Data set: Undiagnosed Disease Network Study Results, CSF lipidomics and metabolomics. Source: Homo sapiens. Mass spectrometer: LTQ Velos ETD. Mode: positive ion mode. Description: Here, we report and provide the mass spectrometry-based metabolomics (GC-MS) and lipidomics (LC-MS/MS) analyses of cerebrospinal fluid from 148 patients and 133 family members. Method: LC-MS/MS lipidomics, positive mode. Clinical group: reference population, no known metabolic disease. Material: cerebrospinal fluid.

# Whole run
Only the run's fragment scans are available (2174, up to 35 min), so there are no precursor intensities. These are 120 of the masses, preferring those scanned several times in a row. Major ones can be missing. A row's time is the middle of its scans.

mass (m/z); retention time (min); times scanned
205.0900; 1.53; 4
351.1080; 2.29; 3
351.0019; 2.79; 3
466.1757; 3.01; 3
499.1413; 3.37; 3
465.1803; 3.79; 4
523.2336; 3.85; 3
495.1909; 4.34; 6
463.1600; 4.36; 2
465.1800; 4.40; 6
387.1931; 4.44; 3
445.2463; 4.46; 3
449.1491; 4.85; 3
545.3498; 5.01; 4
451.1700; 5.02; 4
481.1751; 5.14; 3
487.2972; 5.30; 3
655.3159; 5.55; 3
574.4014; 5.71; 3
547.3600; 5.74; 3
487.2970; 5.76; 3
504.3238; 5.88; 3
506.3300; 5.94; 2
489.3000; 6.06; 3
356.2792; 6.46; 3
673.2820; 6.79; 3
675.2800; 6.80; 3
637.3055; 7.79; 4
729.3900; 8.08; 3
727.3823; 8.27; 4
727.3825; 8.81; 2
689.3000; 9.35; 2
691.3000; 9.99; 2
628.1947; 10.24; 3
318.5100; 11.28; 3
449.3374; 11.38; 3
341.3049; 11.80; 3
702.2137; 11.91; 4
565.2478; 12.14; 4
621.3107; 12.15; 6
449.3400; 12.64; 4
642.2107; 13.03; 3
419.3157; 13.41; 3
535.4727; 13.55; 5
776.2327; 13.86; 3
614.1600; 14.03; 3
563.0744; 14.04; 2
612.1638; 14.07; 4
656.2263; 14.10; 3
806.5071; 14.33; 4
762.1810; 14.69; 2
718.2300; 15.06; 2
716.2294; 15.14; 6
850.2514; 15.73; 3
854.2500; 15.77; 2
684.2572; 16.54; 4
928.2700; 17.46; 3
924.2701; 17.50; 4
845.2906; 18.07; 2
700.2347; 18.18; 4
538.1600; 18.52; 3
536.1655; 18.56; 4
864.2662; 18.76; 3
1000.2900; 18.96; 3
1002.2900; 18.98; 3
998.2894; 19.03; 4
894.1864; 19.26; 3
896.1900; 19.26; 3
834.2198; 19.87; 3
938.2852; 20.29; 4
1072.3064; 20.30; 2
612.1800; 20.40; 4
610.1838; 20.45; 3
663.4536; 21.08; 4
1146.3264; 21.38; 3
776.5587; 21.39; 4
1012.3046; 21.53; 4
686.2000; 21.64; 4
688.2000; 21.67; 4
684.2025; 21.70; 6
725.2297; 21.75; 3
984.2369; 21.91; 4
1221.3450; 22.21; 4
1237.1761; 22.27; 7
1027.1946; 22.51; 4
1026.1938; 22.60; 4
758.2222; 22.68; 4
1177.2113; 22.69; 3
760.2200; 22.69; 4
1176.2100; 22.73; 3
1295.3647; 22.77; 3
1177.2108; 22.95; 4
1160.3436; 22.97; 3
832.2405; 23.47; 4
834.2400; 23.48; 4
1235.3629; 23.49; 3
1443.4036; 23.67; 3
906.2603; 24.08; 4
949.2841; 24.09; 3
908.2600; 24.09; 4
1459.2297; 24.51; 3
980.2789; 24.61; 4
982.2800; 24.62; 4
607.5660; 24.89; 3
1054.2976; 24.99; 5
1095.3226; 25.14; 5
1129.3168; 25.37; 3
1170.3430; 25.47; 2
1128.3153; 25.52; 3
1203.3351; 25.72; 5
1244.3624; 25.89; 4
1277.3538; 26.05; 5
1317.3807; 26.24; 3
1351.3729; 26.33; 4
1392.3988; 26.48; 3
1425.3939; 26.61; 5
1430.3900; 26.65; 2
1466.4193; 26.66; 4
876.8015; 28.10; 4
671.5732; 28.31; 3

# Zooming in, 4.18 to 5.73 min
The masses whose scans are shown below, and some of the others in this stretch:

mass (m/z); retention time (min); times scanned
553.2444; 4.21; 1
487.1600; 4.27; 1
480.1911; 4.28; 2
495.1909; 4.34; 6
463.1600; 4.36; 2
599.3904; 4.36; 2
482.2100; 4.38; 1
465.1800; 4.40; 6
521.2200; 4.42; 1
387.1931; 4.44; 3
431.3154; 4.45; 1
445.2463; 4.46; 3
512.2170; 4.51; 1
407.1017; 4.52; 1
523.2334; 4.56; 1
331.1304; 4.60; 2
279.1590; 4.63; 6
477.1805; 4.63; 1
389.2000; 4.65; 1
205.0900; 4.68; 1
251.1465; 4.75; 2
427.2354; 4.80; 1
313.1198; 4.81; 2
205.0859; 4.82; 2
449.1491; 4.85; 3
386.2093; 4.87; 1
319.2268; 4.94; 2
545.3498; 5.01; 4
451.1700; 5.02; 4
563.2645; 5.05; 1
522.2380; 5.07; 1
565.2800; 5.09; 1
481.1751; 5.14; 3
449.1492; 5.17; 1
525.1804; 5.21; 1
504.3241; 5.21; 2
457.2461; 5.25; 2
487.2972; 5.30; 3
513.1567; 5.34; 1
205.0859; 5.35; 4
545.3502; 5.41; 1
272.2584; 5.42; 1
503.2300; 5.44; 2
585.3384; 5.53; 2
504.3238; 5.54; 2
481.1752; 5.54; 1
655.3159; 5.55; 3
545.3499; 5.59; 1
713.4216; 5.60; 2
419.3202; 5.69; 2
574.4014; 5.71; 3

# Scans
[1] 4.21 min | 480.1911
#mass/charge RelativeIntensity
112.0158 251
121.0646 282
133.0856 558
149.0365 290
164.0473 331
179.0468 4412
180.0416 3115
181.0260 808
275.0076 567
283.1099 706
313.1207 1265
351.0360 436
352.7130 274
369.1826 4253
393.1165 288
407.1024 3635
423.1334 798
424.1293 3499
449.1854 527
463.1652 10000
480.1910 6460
Precursor loses NH3 to 463.1652, C4H8 to 424.1293. Low-mass fragments fit 133.0856 C6H13O3+.

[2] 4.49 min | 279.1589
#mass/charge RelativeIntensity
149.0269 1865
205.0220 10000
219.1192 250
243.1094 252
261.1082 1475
The ion is C16H23O4+. This scan alone may not settle the call. Some main peaks are unassigned, so the spectrum may be mixed.

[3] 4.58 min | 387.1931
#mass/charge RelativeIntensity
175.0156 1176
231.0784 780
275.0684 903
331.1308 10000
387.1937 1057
Ion formula probably C22H23N6O+. Another ion of the same compound would help confirm this.
Peak assignments: 331.1308: C18H15N6O+ (C4H8 lost); 387.1937: C22H23N6O+ (precursor)

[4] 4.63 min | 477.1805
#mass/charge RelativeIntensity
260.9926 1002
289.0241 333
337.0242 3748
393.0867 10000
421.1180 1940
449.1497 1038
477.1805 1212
Precursor loses C2H4 to 449.1497, C4H8 to 421.1180. Ranked ion formulas (unconfirmed): C21H35O8P2+, score 0.43; C22H29N4O6S+, score 0.22.

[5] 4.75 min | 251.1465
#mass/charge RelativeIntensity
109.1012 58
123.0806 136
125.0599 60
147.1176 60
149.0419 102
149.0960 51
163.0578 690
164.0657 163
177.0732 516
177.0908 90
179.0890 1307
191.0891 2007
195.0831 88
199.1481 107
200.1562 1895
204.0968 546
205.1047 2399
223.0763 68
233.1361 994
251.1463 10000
Ion formula probably C15H23OS+.
Peak assignments: 123.0806: C8H11O+; 149.0419: C9H9S+; 163.0578: C10H11S+ (C5H12O lost); 177.0732: C11H13S+ (C4H10O lost); 179.0890: C11H15S+ (C4H8O lost); 191.0891: C12H15S+ (C3H8O lost); 199.1481: C15H19+; 200.1562: C15H20+•; 204.0968: C13H16S+•; 205.1047: C13H17S+ (C2H6O lost); 233.1361: C15H21S+ (H2O lost); 251.1463: C15H23OS+ (precursor)

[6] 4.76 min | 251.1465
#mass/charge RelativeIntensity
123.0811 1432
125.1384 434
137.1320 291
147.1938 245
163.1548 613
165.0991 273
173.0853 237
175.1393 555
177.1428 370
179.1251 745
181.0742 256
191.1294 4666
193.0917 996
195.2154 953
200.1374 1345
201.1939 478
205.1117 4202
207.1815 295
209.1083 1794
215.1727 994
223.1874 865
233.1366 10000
Ion formula probably C15H23OS+. This scan alone may not settle the call. Some main peaks are unassigned, so the spectrum may be mixed.

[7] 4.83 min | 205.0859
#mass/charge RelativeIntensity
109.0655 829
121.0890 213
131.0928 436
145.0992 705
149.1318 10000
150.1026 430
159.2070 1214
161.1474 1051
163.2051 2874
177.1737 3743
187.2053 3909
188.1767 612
Ion formula probably C12H13O3+. This scan alone may not settle the call. Some main peaks are unassigned, so the spectrum may be mixed.

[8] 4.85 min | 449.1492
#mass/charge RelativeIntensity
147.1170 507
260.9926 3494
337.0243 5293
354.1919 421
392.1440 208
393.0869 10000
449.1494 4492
Precursor loses C4H8 to 393.0869. Low-mass fragments fit 147.1170 C11H15+.

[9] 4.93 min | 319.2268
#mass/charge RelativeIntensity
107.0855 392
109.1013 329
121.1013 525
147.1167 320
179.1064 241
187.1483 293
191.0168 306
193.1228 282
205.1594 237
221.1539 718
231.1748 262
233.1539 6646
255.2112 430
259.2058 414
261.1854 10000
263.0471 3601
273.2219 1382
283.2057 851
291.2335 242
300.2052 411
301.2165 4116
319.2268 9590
The ion is C20H31O3+.
Peak assignments: 121.1013: C9H13+; 221.1539: C14H21O2+ (C6H10O lost); 233.1539: C15H21O2+ (C5H10O lost); 255.2112: C19H27+ (CH2O2 + H2O lost); 259.2058: C18H27O+ (C2H4O2 lost); 261.1854: C17H25O2+ (C3H6O lost); 273.2219: C19H29O+ (CH2O2 lost); 283.2057: C20H27O+ (2 H2O lost); 301.2165: C20H29O2+ (H2O lost); 319.2268: C20H31O3+ (precursor)

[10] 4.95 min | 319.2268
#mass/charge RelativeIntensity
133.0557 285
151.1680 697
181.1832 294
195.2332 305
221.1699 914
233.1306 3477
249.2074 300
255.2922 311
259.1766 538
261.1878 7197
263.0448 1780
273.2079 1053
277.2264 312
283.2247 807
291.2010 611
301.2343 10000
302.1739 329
Ion formula probably C20H31O3+. Some main peaks are unassigned, so the spectrum may be mixed.

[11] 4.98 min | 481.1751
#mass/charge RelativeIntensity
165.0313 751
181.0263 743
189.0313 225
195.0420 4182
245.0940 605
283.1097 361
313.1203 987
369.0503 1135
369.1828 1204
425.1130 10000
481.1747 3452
Precursor loses C4H8 to 425.1130. Ranked ion formulas (unconfirmed): C20H35O9P2+, score 0.50; C25H31NaO6P+, score 0.20.

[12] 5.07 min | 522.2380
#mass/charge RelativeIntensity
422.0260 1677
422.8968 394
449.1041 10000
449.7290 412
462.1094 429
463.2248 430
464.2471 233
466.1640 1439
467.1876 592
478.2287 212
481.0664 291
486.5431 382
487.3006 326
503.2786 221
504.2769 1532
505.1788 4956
Ion formula probably C32H32N3O4+. This scan alone may not settle the call. Some main peaks are unassigned, so the spectrum may be mixed.

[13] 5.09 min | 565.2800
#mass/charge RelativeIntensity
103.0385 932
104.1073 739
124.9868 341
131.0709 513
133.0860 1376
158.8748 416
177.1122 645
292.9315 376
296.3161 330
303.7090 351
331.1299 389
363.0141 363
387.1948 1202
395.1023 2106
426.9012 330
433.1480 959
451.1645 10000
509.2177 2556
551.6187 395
Precursor loses C4H8 to 509.2177. Low-mass fragments fit 133.0860 C6H13O3+, 131.0709 C6H11O3+, 104.1073 C5H14NO+, 103.0385 C4H7O3+.

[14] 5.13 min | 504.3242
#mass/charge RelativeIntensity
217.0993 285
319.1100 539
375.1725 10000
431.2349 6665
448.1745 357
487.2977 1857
Ion formula probably C29H47NO4P+.
Peak assignments: 319.1100: C17H20O4P+; 375.1725: C21H28O4P+; 431.2349: C25H36O4P+ (C4H11N lost); 487.2977: C29H44O4P+ (NH3 lost)
Candidates for C29H43O4P [M+NH4]+, with the chance of each: CC(C)(C)c1cc2c(c(C(C)(C)C)c1)OP(=O)(O)Oc1c(cc(C(C)(C)C)cc1C(C)(C)C)C2 (0.47); something else (0.53)

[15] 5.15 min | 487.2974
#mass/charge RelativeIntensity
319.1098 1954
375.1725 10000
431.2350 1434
Tentatively CC(C)(C)c1cc2c(c(C(C)(C)C)c1)OP(=O)(O)Oc1c(cc(C(C)(C)C)cc1C(C)(C)C)C2 (C29H43O4P, [M+H]+).
Peak assignments: 319.1098: C17H20O4P+; 375.1725: C21H28O4P+; 431.2350: C25H36O4P+ (C4H8 lost)
Candidates for C29H43O4P [M+H]+, with the chance of each: CC(C)(C)c1cc2c(c(C(C)(C)C)c1)OP(=O)(O)Oc1c(cc(C(C)(C)C)cc1C(C)(C)C)C2 (0.54); CC(C)(C)c1ccc2c(C(C)(C)C)c1Cc1c(C(C)(C)C)ccc(c1C(C)(C)C)OP(=O)(O)O2 (0.04); COP1(=O)Oc2c(cc(C(C)(C)C)cc2C(C)(C)C)-c2cc(C(C)(C)C)cc(C(C)(C)C)c2O1 (0.04); CC(C)(C)c1cc2c(c(C(C)(C)C)c1)Cc1c(cc(C(C)(C)C)cc1C(C)(C)C)OP(=O)(O)O2 (0.04); something else (0.34)

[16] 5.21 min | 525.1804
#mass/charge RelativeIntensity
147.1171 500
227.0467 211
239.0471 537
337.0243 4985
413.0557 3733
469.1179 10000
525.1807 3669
Ion formula probably C25H35O8P2+.
Peak assignments: 147.1171: C11H15+; 239.0471: C11H12O4P+; 337.0243: C11H15O8P2+; 413.0557: C17H19O8P2+; 469.1179: C21H27O8P2+ (C4H8 lost); 525.1807: C25H35O8P2+ (precursor)
Candidates for C25H34O8P2 [M+H]+, with the chance of each: CC(C)(C)c1ccc(OP2(=O)OCC3(COP(=O)(Oc4ccccc4)OC3)CO2)c(C(C)(C)C)c1 (in silico) (0.13); something else (0.87)

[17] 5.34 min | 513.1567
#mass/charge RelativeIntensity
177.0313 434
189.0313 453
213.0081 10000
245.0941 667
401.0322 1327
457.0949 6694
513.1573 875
Precursor loses C4H8 to 457.0949. Ranked ion formulas (unconfirmed): C26H26N4NaO4S+, score 0.15.

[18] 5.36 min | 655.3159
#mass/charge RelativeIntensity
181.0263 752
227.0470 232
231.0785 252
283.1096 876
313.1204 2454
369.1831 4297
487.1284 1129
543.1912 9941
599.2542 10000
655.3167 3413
Precursor loses C4H8 to 599.2542. Ranked ion formulas (unconfirmed): C33H53O9P2+, score 0.32; C40H44N2NaO5+, score 0.26; C38H49NaO6P+, score 0.09.

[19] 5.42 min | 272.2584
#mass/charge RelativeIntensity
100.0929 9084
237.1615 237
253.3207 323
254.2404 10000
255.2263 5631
The ion is C16H34NO2+.

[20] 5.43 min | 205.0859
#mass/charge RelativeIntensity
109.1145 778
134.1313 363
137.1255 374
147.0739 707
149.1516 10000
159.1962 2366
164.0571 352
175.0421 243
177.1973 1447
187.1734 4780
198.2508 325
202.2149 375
Ion formula probably C12H13O3+. This scan alone may not settle the call. Some main peaks are unassigned, so the spectrum may be mixed.

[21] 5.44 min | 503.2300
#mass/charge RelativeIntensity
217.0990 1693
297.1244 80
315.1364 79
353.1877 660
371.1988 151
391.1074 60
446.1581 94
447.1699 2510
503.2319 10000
Ion formula probably C28H31N4O5+. This scan alone may not settle the call.

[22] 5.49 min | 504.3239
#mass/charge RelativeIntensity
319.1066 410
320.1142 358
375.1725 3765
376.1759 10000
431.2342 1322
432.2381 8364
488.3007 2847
Ion formula probably C29H47NO4P+. This scan alone may not settle the call.

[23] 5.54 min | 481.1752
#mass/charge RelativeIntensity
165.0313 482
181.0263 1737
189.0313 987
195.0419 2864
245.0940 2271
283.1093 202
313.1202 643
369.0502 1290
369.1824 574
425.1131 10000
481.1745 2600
Precursor loses C4H8 to 425.1131. Ranked ion formulas (unconfirmed): C20H35O9P2+, score 0.50; C25H31NaO6P+, score 0.19.

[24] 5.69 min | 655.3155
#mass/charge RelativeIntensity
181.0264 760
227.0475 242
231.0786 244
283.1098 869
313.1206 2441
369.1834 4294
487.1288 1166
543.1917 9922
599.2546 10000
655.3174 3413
Precursor loses C4H8 to 599.2546. Ranked ion formulas (unconfirmed): C33H53O9P2+, score 0.33; C38H49NaO6P+, score 0.09.

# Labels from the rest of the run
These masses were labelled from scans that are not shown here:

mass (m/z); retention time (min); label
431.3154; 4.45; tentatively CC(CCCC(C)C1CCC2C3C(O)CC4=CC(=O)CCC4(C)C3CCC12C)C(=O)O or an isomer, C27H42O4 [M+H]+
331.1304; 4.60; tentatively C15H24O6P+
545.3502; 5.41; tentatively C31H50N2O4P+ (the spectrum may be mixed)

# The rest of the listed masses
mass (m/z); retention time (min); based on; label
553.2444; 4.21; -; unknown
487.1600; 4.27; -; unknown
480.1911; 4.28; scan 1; unknown
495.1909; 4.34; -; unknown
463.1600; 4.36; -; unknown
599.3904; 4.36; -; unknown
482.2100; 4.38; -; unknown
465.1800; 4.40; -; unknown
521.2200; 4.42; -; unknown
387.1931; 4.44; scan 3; tentatively C22H23N6O+
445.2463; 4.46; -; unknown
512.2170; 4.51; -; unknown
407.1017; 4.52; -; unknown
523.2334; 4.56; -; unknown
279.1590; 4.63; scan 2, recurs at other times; probably C16H23O4+ (the spectrum may be mixed) (perhaps background, or a peak's tail)
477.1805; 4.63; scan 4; unknown
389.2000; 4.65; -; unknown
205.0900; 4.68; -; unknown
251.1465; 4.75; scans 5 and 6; tentatively C15H23OS+
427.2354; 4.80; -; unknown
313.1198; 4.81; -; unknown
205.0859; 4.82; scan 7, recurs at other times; tentatively C12H13O3+ (the spectrum may be mixed) (perhaps background, or a peak's tail)
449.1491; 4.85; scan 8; unknown
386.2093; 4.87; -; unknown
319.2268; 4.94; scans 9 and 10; C20H31O3+
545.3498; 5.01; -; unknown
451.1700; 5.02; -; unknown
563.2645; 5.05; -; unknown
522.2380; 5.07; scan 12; tentatively C32H32N3O4+ (the spectrum may be mixed)
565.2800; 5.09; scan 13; unknown
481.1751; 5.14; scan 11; unknown
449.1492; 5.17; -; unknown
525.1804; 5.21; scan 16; tentatively C25H35O8P2+
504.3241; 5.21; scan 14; tentatively C29H47NO4P+
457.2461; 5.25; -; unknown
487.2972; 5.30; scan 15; tentatively CC(C)(C)c1cc2c(c(C(C)(C)C)c1)OP(=O)(O)Oc1c(cc(C(C)(C)C)cc1C(C)(C)C)C2, C29H43O4P [M+H]+, usually a lab contaminant
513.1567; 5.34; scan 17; unknown
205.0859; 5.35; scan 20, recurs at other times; tentatively C12H13O3+ (the spectrum may be mixed) (perhaps background, or a peak's tail)
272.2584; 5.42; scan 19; probably C16H34NO2+
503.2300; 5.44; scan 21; tentatively C28H31N4O5+
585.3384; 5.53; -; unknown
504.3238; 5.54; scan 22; tentatively C29H47NO4P+
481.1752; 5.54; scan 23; unknown
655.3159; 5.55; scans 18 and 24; unknown
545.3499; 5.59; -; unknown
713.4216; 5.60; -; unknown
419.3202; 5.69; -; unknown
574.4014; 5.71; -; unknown